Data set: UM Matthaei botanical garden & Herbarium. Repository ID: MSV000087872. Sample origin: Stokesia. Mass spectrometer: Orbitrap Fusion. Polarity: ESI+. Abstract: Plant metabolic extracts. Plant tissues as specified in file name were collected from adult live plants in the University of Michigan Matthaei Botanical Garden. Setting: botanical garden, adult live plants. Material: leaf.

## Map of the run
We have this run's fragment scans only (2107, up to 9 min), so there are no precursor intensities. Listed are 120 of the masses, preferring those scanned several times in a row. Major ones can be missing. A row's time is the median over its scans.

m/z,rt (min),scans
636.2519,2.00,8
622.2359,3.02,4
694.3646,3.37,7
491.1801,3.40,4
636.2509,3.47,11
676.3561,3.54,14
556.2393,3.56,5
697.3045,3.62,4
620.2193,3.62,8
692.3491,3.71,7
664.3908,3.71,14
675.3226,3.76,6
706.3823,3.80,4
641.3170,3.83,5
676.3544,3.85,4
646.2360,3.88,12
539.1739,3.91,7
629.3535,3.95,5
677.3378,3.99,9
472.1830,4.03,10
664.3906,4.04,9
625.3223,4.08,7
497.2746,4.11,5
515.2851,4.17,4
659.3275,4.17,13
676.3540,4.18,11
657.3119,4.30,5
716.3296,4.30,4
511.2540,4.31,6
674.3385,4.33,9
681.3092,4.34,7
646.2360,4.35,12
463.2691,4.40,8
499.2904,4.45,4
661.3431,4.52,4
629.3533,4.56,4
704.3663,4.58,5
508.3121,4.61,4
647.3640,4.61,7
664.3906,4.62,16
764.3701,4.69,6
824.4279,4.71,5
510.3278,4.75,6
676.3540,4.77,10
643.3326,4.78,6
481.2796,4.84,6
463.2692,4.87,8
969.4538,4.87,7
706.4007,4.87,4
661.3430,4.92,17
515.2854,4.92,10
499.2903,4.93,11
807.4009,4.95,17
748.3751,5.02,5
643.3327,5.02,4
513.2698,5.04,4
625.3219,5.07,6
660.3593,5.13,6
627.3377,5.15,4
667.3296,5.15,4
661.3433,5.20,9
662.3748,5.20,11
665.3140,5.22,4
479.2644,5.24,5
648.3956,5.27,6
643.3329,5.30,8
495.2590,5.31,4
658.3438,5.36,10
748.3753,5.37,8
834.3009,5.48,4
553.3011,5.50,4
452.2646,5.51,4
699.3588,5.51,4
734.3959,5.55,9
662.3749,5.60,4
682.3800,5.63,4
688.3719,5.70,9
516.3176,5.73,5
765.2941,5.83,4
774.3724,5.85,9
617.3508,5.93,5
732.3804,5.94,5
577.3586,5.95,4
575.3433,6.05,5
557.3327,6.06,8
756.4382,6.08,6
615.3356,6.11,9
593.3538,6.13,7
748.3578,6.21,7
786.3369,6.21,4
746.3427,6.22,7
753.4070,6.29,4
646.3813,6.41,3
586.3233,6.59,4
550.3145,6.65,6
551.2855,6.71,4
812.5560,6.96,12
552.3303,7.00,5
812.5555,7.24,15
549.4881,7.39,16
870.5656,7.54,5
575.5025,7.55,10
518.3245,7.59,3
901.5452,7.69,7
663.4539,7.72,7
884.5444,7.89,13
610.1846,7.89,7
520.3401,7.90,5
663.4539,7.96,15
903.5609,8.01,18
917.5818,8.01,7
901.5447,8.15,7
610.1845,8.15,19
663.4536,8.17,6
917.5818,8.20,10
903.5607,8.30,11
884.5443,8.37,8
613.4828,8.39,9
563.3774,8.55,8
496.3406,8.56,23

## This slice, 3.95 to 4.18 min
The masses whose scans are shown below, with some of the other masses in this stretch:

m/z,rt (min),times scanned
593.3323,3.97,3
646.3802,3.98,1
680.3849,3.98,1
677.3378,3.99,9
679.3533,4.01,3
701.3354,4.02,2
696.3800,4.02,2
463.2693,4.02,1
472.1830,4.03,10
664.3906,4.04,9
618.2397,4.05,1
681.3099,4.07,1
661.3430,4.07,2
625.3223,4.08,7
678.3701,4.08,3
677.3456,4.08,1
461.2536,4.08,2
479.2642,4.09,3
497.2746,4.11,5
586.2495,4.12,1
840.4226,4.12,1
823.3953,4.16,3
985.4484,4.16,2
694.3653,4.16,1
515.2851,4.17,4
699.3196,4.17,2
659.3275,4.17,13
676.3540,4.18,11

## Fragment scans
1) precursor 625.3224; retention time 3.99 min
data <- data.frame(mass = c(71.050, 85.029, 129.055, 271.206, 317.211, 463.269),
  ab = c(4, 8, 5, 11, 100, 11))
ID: Composition C32H49O12+; not identified further. (p = 1.00).
Peak assignments:
- m/z 85.029 C4H5O2+
- m/z 129.055 C6H9O3+
- m/z 271.206 C19H27O+
- m/z 317.211 C20H29O3+
- m/z 463.269 C26H39O7+

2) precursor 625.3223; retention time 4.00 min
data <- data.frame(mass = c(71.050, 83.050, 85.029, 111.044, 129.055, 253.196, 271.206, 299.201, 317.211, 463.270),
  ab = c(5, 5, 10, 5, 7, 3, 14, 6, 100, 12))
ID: Composition C32H49O12+; not identified further. (p = 1.00). Likely class: Prenol lipids.
Peak assignments:
- m/z 71.050 C4H7O+
- m/z 83.050 C5H7O+
- m/z 85.029 C4H5O2+
- m/z 111.044 C6H7O2+
- m/z 129.055 C6H9O3+
- m/z 271.206 C19H27O+
- m/z 299.201 C20H27O2+
- m/z 317.211 C20H29O3+
- m/z 463.270 C26H39O7+

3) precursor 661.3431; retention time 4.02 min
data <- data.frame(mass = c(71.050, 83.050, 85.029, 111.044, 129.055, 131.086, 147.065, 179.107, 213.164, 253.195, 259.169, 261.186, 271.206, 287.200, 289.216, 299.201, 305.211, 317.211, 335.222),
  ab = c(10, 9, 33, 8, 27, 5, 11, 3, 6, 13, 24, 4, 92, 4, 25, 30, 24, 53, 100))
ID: Composition C32H53O14+; not identified further. (p = 0.99).
Peak assignments:
- m/z 71.050 C4H7O+
- m/z 83.050 C5H7O+
- m/z 85.029 C4H5O2+
- m/z 111.044 C6H7O2+
- m/z 129.055 C6H9O3+
- m/z 131.086 C10H11+
- m/z 147.065 C6H11O4+
- m/z 213.164 C16H21+
- m/z 253.195 C19H25+
- m/z 259.169 C17H23O2+
- m/z 271.206 C19H27O+
- m/z 289.216 C19H29O2+
- m/z 299.201 C20H27O2+
- m/z 305.211 C19H29O3+
- m/z 317.211 C20H29O3+
- m/z 335.222 C20H31O4+

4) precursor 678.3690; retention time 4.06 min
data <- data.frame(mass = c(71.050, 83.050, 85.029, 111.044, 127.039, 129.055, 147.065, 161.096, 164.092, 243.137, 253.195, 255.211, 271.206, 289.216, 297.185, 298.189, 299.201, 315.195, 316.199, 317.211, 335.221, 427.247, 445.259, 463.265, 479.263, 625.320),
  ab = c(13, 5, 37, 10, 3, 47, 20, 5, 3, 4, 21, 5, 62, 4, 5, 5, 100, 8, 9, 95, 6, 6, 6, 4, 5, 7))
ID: C32H56NO14+; most likely C32H52O14 as [M+NH4]+. No structure assigned. (p = 0.92).
Peak assignments:
- m/z 71.050 C4H7O+
- m/z 83.050 C5H7O+
- m/z 85.029 C4H5O2+
- m/z 111.044 C6H7O2+
- m/z 129.055 C6H9O3+
- m/z 147.065 C6H11O4+
- m/z 161.096 C11H13O+
- m/z 253.195 C19H25+
- m/z 255.211 C19H27+
- m/z 271.206 C19H27O+
- m/z 289.216 C19H29O2+
- m/z 297.185 C20H25O2+
- m/z 299.201 C20H27O2+
- m/z 315.195 C20H27O3+
- m/z 317.211 C20H29O3+
- m/z 335.221 C20H31O4+
- m/z 625.320 C32H49O12+ loss of 2 H2O + NH3

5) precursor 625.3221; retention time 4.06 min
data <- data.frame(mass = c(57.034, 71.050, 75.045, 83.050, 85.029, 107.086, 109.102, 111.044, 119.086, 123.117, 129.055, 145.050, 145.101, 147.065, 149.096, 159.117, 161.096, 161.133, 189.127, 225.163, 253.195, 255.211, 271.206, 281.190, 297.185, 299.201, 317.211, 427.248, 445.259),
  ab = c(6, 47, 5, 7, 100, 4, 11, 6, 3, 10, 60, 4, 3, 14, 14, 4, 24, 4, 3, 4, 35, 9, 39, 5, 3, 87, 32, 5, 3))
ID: C32H49O12+; most likely C32H48O12 as [M+H]+. No structure assigned. (p = 0.94).
Peak assignments:
- m/z 57.034 C3H5O+
- m/z 71.050 C4H7O+
- m/z 75.045 C3H7O2+
- m/z 83.050 C5H7O+
- m/z 85.029 C4H5O2+
- m/z 109.102 C8H13+
- m/z 111.044 C6H7O2+
- m/z 123.117 C9H15+
- m/z 129.055 C6H9O3+
- m/z 145.050 C6H9O4+
- m/z 147.065 C6H11O4+
- m/z 149.096 C10H13O+
- m/z 161.096 C11H13O+
- m/z 253.195 C19H25+
- m/z 255.211 C19H27+
- m/z 271.206 C19H27O+
- m/z 281.190 C20H25O+
- m/z 299.201 C20H27O2+
- m/z 317.211 C20H29O3+
- m/z 427.248 C26H35O5+

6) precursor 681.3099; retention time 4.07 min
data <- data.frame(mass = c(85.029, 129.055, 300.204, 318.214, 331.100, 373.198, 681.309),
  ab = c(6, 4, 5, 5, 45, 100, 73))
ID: C32H50NaO14+; most likely C32H50O14 as [M+Na]+. No structure assigned. (p = 0.97).
Peak assignments:
- m/z 85.029 C4H5O2+
- m/z 331.100 C12H20NaO9+
- m/z 373.198 C20H30NaO5+
- m/z 681.309 precursor

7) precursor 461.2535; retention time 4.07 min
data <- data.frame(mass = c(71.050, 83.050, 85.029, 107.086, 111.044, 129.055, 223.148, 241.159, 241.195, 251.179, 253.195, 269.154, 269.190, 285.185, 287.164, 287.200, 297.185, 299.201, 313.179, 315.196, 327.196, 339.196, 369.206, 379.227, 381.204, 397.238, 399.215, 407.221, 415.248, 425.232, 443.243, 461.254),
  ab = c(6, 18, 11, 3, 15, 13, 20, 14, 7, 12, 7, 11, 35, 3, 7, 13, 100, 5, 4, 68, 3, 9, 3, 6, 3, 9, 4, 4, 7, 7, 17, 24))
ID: Composition C26H37O7+; not identified further. (p = 0.99).
Peak assignments:
- m/z 71.050 C4H7O+
- m/z 83.050 C5H7O+
- m/z 85.029 C4H5O2+
- m/z 111.044 C6H7O2+
- m/z 129.055 C6H9O3+
- m/z 223.148 C17H19+
- m/z 241.159 C17H21O+
- m/z 241.195 C18H25+
- m/z 251.179 C19H23+
- m/z 253.195 C19H25+
- m/z 269.154 C18H21O2+
- m/z 269.190 C19H25O+
- m/z 287.164 C18H23O3+
- m/z 287.200 C19H27O2+
- m/z 297.185 C20H25O2+
- m/z 299.201 C20H27O2+
- m/z 315.196 C20H27O3+
- m/z 339.196 C22H27O3+
- m/z 379.227 C25H31O3+
- m/z 397.238 C25H33O4+ loss of CH2O2 + H2O
- m/z 407.221 C26H31O4+ loss of 3 H2O
- m/z 415.248 C25H35O5+ loss of CH2O2
- m/z 425.232 C26H33O5+ loss of 2 H2O
- m/z 443.243 C26H35O6+ loss of H2O
- m/z 461.254 precursor

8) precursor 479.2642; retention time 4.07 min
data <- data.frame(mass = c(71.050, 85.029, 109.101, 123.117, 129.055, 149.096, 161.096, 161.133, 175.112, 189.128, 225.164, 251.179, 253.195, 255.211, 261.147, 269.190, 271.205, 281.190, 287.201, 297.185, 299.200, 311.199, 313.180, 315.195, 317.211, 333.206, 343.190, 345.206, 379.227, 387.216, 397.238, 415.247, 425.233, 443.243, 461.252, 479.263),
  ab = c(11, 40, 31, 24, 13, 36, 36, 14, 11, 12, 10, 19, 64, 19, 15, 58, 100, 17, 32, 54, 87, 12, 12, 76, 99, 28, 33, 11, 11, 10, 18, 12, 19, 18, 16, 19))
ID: Composition C26H39O8+; not identified further. (p = 1.00). Likely class: Prenol lipids.
Peak assignments:
- m/z 71.050 C4H7O+
- m/z 85.029 C4H5O2+
- m/z 109.101 C8H13+
- m/z 123.117 C9H15+
- m/z 129.055 C6H9O3+
- m/z 149.096 C10H13O+
- m/z 161.096 C11H13O+
- m/z 161.133 C12H17+
- m/z 175.112 C12H15O+
- m/z 189.128 C13H17O+
- m/z 225.164 C17H21+
- m/z 251.179 C19H23+
- m/z 253.195 C19H25+
- m/z 255.211 C19H27+
- m/z 269.190 C19H25O+
- m/z 271.205 C19H27O+
- m/z 281.190 C20H25O+
- m/z 287.201 C19H27O2+
- m/z 297.185 C20H25O2+
- m/z 299.200 C20H27O2+
- m/z 313.180 C20H25O3+
- m/z 315.195 C20H27O3+
- m/z 317.211 C20H29O3+
- m/z 333.206 C20H29O4+
- m/z 343.190 C21H27O4+
- m/z 345.206 C21H29O4+
- m/z 379.227 C25H31O3+
- m/z 387.216 C23H31O5+ loss of C3H8O3
- m/z 397.238 C25H33O4+
- m/z 415.247 C25H35O5+ loss of CH2O2 + H2O
- m/z 425.233 C26H33O5+ loss of 3 H2O
- m/z 443.243 C26H35O6+ loss of 2 H2O
- m/z 461.252 C26H37O7+ loss of H2O
- m/z 479.263 precursor

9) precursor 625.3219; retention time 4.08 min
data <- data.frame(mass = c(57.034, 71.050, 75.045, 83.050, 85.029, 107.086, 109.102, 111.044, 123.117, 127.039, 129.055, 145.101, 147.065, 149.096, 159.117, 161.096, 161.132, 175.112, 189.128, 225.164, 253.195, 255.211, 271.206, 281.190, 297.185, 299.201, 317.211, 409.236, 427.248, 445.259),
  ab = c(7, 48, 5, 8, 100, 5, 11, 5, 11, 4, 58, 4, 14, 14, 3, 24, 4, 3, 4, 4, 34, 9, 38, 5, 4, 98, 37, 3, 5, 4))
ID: C32H49O12+; most likely C32H48O12 as [M+H]+. No structure assigned. (p = 0.94). Likely class: Prenol lipids.
Peak assignments:
- m/z 57.034 C3H5O+
- m/z 71.050 C4H7O+
- m/z 75.045 C3H7O2+
- m/z 83.050 C5H7O+
- m/z 85.029 C4H5O2+
- m/z 107.086 C8H11+
- m/z 109.102 C8H13+
- m/z 111.044 C6H7O2+
- m/z 123.117 C9H15+
- m/z 127.039 C6H7O3+
- m/z 129.055 C6H9O3+
- m/z 147.065 C6H11O4+
- m/z 149.096 C10H13O+
- m/z 161.096 C11H13O+
- m/z 253.195 C19H25+
- m/z 255.211 C19H27+
- m/z 271.206 C19H27O+
- m/z 281.190 C20H25O+
- m/z 299.201 C20H27O2+
- m/z 317.211 C20H29O3+
- m/z 427.248 C26H35O5+
- m/z 445.259 C26H37O6+

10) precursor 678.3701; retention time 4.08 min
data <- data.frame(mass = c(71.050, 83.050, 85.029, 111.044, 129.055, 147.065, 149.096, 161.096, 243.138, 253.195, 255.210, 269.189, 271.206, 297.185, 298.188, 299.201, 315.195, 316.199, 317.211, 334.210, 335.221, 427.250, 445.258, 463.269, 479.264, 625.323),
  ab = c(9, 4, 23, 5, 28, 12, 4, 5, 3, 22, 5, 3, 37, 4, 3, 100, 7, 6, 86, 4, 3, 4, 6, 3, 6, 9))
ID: C32H56NO14+; most likely C32H52O14 as [M+NH4]+. No structure assigned. (p = 0.91).
Peak assignments:
- m/z 71.050 C4H7O+
- m/z 83.050 C5H7O+
- m/z 85.029 C4H5O2+
- m/z 111.044 C6H7O2+
- m/z 129.055 C6H9O3+
- m/z 147.065 C6H11O4+
- m/z 149.096 C10H13O+
- m/z 161.096 C11H13O+
- m/z 253.195 C19H25+
- m/z 255.210 C19H27+
- m/z 271.206 C19H27O+
- m/z 299.201 C20H27O2+
- m/z 315.195 C20H27O3+
- m/z 317.211 C20H29O3+
- m/z 625.323 C32H49O12+ loss of 2 H2O + NH3

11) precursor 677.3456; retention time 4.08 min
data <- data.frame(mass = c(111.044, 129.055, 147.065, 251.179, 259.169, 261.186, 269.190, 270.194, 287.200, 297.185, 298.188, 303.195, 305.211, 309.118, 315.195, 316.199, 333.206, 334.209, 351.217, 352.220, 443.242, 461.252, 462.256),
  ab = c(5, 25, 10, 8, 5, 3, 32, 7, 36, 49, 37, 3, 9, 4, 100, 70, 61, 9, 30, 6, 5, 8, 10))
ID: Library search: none. No confident formula. Low-mass fragments fit 129.055 C6H9O3+, 111.044 C6H7O2+.

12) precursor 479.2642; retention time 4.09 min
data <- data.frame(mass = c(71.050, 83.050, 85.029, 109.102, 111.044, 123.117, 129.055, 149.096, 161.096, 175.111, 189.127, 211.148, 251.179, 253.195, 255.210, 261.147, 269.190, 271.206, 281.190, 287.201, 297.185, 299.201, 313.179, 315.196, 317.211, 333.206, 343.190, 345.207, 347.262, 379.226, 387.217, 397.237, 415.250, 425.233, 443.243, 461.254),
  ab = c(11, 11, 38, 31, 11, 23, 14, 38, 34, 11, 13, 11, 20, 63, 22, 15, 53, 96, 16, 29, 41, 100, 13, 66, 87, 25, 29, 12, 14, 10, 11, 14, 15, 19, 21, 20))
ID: Composition C26H39O8+; not identified further. (p = 1.00).
Peak assignments:
- m/z 71.050 C4H7O+
- m/z 83.050 C5H7O+
- m/z 85.029 C4H5O2+
- m/z 109.102 C8H13+
- m/z 111.044 C6H7O2+
- m/z 123.117 C9H15+
- m/z 129.055 C6H9O3+
- m/z 149.096 C10H13O+
- m/z 161.096 C11H13O+
- m/z 175.111 C12H15O+
- m/z 189.127 C13H17O+
- m/z 211.148 C16H19+
- m/z 251.179 C19H23+
- m/z 253.195 C19H25+
- m/z 255.210 C19H27+
- m/z 261.147 C16H21O3+
- m/z 269.190 C19H25O+
- m/z 271.206 C19H27O+
- m/z 281.190 C20H25O+
- m/z 287.201 C19H27O2+
- m/z 297.185 C20H25O2+
- m/z 299.201 C20H27O2+
- m/z 313.179 C20H25O3+
- m/z 315.196 C20H27O3+
- m/z 317.211 C20H29O3+
- m/z 333.206 C20H29O4+
- m/z 343.190 C21H27O4+
- m/z 345.207 C21H29O4+
- m/z 379.226 C25H31O3+
- m/z 387.217 C23H31O5+ loss of C3H8O3
- m/z 397.237 C25H33O4+
- m/z 415.250 C25H35O5+ loss of CH2O2 + H2O
- m/z 425.233 C26H33O5+ loss of 3 H2O
- m/z 443.243 C26H35O6+ loss of 2 H2O
- m/z 461.254 C26H37O7+ loss of H2O

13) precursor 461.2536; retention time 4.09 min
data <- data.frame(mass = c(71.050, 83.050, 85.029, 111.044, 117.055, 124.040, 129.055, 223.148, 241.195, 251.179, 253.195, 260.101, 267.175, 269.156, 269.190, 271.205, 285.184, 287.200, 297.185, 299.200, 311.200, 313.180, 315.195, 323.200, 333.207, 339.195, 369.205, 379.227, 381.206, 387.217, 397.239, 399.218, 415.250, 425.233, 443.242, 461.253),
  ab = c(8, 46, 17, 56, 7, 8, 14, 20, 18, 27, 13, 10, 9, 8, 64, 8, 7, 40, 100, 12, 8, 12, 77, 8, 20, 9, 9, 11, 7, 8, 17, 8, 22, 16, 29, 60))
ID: Composition C26H37O7+; not identified further. (p = 0.99).
Peak assignments:
- m/z 71.050 C4H7O+
- m/z 83.050 C5H7O+
- m/z 85.029 C4H5O2+
- m/z 111.044 C6H7O2+
- m/z 117.055 C5H9O3+
- m/z 129.055 C6H9O3+
- m/z 223.148 C17H19+
- m/z 241.195 C18H25+
- m/z 251.179 C19H23+
- m/z 253.195 C19H25+
- m/z 267.175 C19H23O+
- m/z 269.190 C19H25O+
- m/z 271.205 C19H27O+
- m/z 285.184 C19H25O2+
- m/z 287.200 C19H27O2+
- m/z 297.185 C20H25O2+
- m/z 299.200 C20H27O2+
- m/z 311.200 C21H27O2+
- m/z 313.180 C20H25O3+
- m/z 315.195 C20H27O3+
- m/z 323.200 C22H27O2+
- m/z 333.207 C20H29O4+
- m/z 339.195 C22H27O3+
- m/z 369.205 C23H29O4+ loss of C3H8O3
- m/z 379.227 C25H31O3+
- m/z 381.206 C24H29O4+
- m/z 387.217 C23H31O5+ loss of C3H6O2
- m/z 397.239 C25H33O4+ loss of CH2O2 + H2O
- m/z 399.218 C24H31O5+ loss of C2H6O2
- m/z 415.250 C25H35O5+ loss of CH2O2
- m/z 425.233 C26H33O5+ loss of 2 H2O
- m/z 443.242 C26H35O6+ loss of H2O
- m/z 461.253 precursor

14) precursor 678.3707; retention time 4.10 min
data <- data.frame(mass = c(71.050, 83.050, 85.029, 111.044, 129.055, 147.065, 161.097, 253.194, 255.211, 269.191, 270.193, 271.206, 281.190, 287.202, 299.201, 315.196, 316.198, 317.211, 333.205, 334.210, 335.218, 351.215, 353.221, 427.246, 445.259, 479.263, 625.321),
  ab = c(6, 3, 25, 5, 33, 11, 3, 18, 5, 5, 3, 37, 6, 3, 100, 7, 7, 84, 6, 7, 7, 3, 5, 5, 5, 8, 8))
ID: C32H56NO14+; most likely C32H52O14 as [M+NH4]+. No structure assigned. (p = 0.91).
Peak assignments:
- m/z 71.050 C4H7O+
- m/z 85.029 C4H5O2+
- m/z 111.044 C6H7O2+
- m/z 129.055 C6H9O3+
- m/z 147.065 C6H11O4+
- m/z 253.194 C19H25+
- m/z 255.211 C19H27+
- m/z 269.191 C19H25O+
- m/z 271.206 C19H27O+
- m/z 281.190 C20H25O+
- m/z 299.201 C20H27O2+
- m/z 315.196 C20H27O3+
- m/z 317.211 C20H29O3+
- m/z 333.205 C20H29O4+
- m/z 625.321 C32H49O12+ loss of 2 H2O + NH3

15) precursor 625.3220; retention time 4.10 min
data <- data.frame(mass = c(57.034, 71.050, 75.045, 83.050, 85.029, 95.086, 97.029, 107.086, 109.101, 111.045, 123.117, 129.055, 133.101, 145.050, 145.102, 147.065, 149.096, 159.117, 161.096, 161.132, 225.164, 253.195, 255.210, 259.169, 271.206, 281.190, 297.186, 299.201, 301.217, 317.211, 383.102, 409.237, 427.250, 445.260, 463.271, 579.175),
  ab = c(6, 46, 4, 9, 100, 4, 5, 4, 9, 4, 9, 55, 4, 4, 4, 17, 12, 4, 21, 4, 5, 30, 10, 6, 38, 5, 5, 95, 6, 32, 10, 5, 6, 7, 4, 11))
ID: C32H49O12+; most likely C32H48O12 as [M+H]+. No structure assigned. (p = 0.94).
Peak assignments:
- m/z 57.034 C3H5O+
- m/z 71.050 C4H7O+
- m/z 75.045 C3H7O2+
- m/z 83.050 C5H7O+
- m/z 85.029 C4H5O2+
- m/z 97.029 C5H5O2+
- m/z 109.101 C8H13+
- m/z 111.045 C6H7O2+
- m/z 123.117 C9H15+
- m/z 129.055 C6H9O3+
- m/z 133.101 C10H13+
- m/z 145.102 C11H13+
- m/z 147.065 C6H11O4+
- m/z 149.096 C10H13O+
- m/z 161.096 C11H13O+
- m/z 225.164 C17H21+
- m/z 253.195 C19H25+
- m/z 255.210 C19H27+
- m/z 259.169 C17H23O2+
- m/z 271.206 C19H27O+
- m/z 281.190 C20H25O+
- m/z 297.186 C20H25O2+
- m/z 299.201 C20H27O2+
- m/z 301.217 C20H29O2+
- m/z 317.211 C20H29O3+
- m/z 427.250 C26H35O5+
- m/z 445.260 C26H37O6+

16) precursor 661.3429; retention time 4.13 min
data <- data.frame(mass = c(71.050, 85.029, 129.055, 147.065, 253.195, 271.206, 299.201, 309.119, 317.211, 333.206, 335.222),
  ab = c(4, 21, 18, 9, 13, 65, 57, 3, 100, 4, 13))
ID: Composition C32H53O14+; not identified further. (p = 0.99). Likely class: Prenol lipids.
Peak assignments:
- m/z 71.050 C4H7O+
- m/z 85.029 C4H5O2+
- m/z 129.055 C6H9O3+
- m/z 147.065 C6H11O4+
- m/z 253.195 C19H25+
- m/z 271.206 C19H27O+
- m/z 299.201 C20H27O2+
- m/z 317.211 C20H29O3+
- m/z 335.222 C20H31O4+

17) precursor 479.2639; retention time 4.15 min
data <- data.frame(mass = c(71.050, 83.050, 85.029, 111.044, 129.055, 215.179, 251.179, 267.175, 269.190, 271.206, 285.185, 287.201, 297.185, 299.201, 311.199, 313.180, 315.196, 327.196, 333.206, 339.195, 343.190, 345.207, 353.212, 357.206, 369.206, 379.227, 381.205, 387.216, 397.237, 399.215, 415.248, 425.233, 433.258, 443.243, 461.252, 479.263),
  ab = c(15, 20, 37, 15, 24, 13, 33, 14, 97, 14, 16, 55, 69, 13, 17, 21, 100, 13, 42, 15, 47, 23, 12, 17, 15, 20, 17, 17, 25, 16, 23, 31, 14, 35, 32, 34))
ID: Composition C26H39O8+; not identified further. (p = 0.98).
Peak assignments:
- m/z 71.050 C4H7O+
- m/z 83.050 C5H7O+
- m/z 85.029 C4H5O2+
- m/z 111.044 C6H7O2+
- m/z 129.055 C6H9O3+
- m/z 215.179 C16H23+
- m/z 251.179 C19H23+
- m/z 267.175 C19H23O+
- m/z 269.190 C19H25O+
- m/z 271.206 C19H27O+
- m/z 285.185 C19H25O2+
- m/z 287.201 C19H27O2+
- m/z 297.185 C20H25O2+
- m/z 299.201 C20H27O2+
- m/z 311.199 C21H27O2+
- m/z 313.180 C20H25O3+
- m/z 315.196 C20H27O3+
- m/z 327.196 C21H27O3+
- m/z 333.206 C20H29O4+
- m/z 343.190 C21H27O4+
- m/z 345.207 C21H29O4+
- m/z 353.212 C23H29O3+
- m/z 357.206 C22H29O4+
- m/z 369.206 C23H29O4+
- m/z 379.227 C25H31O3+
- m/z 381.205 C24H29O4+
- m/z 387.216 C23H31O5+ loss of C3H8O3
- m/z 397.237 C25H33O4+
- m/z 399.215 C24H31O5+
- m/z 415.248 C25H35O5+ loss of CH2O2 + H2O
- m/z 425.233 C26H33O5+ loss of 3 H2O
- m/z 433.258 C25H37O6+ loss of CH2O2
- m/z 443.243 C26H35O6+ loss of 2 H2O
- m/z 461.252 C26H37O7+ loss of H2O
- m/z 479.263 precursor

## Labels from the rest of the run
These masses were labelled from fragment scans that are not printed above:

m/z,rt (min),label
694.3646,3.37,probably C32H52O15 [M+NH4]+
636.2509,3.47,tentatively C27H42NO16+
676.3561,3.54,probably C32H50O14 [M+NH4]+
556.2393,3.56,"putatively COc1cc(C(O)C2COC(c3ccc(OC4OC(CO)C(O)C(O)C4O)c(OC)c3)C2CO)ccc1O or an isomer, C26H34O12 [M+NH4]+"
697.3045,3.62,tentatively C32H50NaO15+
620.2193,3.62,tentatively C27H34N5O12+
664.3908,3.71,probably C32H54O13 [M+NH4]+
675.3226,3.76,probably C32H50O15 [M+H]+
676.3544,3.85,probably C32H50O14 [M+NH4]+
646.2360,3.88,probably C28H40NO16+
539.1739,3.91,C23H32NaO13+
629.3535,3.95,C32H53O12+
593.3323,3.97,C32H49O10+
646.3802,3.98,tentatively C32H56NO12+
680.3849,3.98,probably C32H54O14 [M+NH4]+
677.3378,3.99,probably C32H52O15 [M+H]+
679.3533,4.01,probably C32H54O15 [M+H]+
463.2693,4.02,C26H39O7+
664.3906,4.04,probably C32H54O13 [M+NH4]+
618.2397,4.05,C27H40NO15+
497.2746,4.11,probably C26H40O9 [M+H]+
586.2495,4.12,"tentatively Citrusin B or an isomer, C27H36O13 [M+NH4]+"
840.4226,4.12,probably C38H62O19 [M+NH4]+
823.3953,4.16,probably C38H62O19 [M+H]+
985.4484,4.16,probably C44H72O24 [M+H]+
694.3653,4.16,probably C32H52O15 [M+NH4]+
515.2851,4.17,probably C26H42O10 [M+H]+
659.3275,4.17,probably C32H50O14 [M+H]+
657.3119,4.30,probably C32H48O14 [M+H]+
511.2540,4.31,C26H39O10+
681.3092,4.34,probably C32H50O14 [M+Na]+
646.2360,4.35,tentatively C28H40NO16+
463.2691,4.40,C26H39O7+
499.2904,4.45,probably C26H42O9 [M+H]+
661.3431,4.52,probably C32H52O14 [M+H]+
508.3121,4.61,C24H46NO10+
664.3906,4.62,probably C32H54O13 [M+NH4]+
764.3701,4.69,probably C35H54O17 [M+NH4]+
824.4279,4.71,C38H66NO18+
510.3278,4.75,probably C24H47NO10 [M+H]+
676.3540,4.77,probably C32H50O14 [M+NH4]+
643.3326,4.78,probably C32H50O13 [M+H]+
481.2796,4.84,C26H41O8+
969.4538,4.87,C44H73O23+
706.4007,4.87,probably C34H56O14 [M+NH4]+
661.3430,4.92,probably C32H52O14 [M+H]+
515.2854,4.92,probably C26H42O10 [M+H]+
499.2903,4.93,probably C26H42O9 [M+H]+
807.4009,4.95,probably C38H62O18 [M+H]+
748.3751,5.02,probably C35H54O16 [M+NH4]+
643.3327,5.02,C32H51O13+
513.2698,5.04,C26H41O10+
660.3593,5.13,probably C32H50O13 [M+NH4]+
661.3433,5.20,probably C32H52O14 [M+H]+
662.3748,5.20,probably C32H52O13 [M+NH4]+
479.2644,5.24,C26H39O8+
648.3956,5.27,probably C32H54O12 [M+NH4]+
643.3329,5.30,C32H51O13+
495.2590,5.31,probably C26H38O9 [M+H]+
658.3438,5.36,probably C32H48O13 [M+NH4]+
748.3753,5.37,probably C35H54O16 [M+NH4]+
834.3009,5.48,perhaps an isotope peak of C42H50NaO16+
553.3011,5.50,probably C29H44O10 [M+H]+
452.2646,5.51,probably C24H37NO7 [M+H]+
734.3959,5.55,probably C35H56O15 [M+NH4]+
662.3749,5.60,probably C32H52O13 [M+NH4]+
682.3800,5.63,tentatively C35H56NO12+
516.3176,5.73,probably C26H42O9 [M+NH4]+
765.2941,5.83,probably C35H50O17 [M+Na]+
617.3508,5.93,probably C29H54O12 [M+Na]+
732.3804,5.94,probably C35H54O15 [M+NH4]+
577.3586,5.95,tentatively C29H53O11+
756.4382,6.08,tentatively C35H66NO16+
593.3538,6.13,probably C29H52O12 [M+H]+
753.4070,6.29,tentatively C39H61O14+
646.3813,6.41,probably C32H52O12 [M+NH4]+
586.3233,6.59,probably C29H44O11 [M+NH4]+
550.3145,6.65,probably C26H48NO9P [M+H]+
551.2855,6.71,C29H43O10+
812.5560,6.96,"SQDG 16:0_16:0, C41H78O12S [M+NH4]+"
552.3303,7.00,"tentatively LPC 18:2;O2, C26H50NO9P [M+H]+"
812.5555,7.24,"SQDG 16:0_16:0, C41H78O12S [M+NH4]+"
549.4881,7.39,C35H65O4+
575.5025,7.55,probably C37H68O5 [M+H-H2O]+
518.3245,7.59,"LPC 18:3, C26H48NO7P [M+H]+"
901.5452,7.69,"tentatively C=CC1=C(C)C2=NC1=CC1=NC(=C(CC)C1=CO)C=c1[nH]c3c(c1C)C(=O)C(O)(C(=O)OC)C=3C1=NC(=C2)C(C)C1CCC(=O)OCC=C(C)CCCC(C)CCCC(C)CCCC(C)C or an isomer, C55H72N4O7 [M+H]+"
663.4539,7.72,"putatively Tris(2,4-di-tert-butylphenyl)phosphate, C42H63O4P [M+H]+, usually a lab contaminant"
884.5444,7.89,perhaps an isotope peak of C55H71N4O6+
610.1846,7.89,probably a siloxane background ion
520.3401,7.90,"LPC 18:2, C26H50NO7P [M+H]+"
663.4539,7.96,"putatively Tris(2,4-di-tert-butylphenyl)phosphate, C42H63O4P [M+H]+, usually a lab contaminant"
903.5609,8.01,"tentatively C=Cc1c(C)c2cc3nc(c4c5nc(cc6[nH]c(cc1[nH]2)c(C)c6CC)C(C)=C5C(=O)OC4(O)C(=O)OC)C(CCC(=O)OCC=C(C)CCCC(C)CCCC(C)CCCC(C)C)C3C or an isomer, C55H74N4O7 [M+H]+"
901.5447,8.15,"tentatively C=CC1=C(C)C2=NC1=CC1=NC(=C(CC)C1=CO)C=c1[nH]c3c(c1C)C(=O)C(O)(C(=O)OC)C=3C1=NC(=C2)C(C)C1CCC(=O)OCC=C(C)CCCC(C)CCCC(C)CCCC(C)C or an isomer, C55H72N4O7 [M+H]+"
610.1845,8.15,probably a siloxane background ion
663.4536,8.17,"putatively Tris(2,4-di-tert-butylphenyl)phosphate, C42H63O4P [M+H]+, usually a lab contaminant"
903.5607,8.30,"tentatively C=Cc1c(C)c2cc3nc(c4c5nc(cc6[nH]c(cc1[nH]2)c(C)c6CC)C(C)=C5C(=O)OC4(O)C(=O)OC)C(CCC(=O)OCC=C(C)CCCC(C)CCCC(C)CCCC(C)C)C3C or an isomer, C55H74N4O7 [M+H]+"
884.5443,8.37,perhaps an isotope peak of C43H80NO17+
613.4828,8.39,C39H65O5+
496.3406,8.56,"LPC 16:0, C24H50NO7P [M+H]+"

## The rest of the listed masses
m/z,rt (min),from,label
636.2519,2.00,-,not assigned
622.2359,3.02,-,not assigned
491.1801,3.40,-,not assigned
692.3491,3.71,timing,probably [M+NH4]+ of the molecule that gives 675.3226 (C32H50O15)
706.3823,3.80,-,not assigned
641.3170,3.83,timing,probably [M+H-H2O]+ of the molecule that gives 676.3544 (C32H50O14)
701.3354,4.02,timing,probably [M+Na]+ of the molecule that gives 679.3533 (C32H54O15)
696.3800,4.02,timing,probably [M+NH4]+ of the molecule that gives 679.3533 (C32H54O15)
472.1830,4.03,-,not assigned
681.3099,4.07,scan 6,probably C32H50O14 [M+Na]+
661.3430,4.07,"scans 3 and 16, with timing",probably [M+H-H2O]+ of the molecule that gives 679.3533 (C32H54O15)
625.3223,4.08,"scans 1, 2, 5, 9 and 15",probably C32H48O12 [M+H]+
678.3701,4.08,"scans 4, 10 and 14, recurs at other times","probably C32H52O14 [M+NH4]+ (perhaps background, or a peak's tail)"
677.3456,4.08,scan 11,not assigned
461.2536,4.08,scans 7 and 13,C26H37O7+
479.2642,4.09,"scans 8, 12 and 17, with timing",probably [M+H-2H2O]+ of the molecule that gives 515.2851 (C26H42O10)
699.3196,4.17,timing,probably [M+Na]+ of the molecule that gives 694.3653 (C32H52O15)
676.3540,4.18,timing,probably [M+NH4]+ of the molecule that gives 659.3275 (C32H50O14)
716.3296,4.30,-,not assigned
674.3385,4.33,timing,probably [M+NH4]+ of the molecule that gives 657.3119 (C32H48O14)
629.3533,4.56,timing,probably [M+H-H2O]+ of the molecule that gives 664.3906 (C32H54O13)
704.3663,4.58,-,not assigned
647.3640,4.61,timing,probably [M+H]+ of the molecule that gives 664.3906 (C32H54O13)
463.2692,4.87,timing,probably [M+H-2H2O]+ of the molecule that gives 499.2903 (C26H42O9)
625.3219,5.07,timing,probably [M+H-H2O]+ of the molecule that gives 660.3593 (C32H50O13)
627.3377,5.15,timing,probably [M+H-H2O]+ of the molecule that gives 662.3748 (C32H52O13)
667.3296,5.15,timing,probably [M+Na]+ of the molecule that gives 662.3748 (C32H52O13)
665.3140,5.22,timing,probably [M+Na]+ of the molecule that gives 660.3593 (C32H50O13)
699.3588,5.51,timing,probably [M+H-H2O]+ of the molecule that gives 734.3959 (C35H56O15)
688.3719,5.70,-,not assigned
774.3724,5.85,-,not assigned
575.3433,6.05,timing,probably [M+H-H2O]+ of the molecule that gives 593.3538 (C29H52O12)
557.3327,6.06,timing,probably [M+H-2H2O]+ of the molecule that gives 593.3538 (C29H52O12)
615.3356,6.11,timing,probably [M+Na]+ of the molecule that gives 593.3538 (C29H52O12)
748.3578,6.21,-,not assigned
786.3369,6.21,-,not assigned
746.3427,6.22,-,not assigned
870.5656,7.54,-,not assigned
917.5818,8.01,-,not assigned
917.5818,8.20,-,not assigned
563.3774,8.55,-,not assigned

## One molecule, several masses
- At 3.76 min, 2 masses probably come from one molecule, C32H50O15: 675.3226 [M+H]+ and 692.3491 [M+NH4]+.
- At 3.85 min, 2 masses probably come from one molecule, C32H50O14: 676.3544 [M+NH4]+ and 641.3170 [M+H-H2O]+.
- At 4.01 min, 4 masses probably come from one molecule, C32H54O15: 679.3533 [M+H]+, 701.3354 [M+Na]+, 696.3800 [M+NH4]+ and 661.3430 [M+H-H2O]+.
- At 4.16 min, 2 masses probably come from one molecule, C32H52O15: 694.3653 [M+NH4]+ and 699.3196 [M+Na]+.
- At 4.17 min, 2 masses probably come from one molecule, C26H42O10: 515.2851 [M+H]+ and 479.2642 [M+H-2H2O]+.
- At 4.17 min, 2 masses probably come from one molecule, C32H50O14: 659.3275 [M+H]+ and 676.3540 [M+NH4]+.
- At 4.30 min, 2 masses probably come from one molecule, C32H48O14: 657.3119 [M+H]+ and 674.3385 [M+NH4]+.
- At 4.62 min, 3 masses probably come from one molecule, C32H54O13: 664.3906 [M+NH4]+, 647.3640 [M+H]+ and 629.3533 [M+H-H2O]+.
- At 4.93 min, 2 masses probably come from one molecule, C26H42O9: 499.2903 [M+H]+ and 463.2692 [M+H-2H2O]+.
- At 5.13 min, 3 masses probably come from one molecule, C32H50O13: 660.3593 [M+NH4]+, 665.3140 [M+Na]+ and 625.3219 [M+H-H2O]+.
- At 5.20 min, 3 masses probably come from one molecule, C32H52O13: 662.3748 [M+NH4]+, 667.3296 [M+Na]+ and 627.3377 [M+H-H2O]+.
- At 5.55 min, 2 masses probably come from one molecule, C35H56O15: 734.3959 [M+NH4]+ and 699.3588 [M+H-H2O]+.
- At 6.13 min, 4 masses probably come from one molecule, C29H52O12: 593.3538 [M+H]+, 615.3356 [M+Na]+, 575.3433 [M+H-H2O]+ and 557.3327 [M+H-2H2O]+.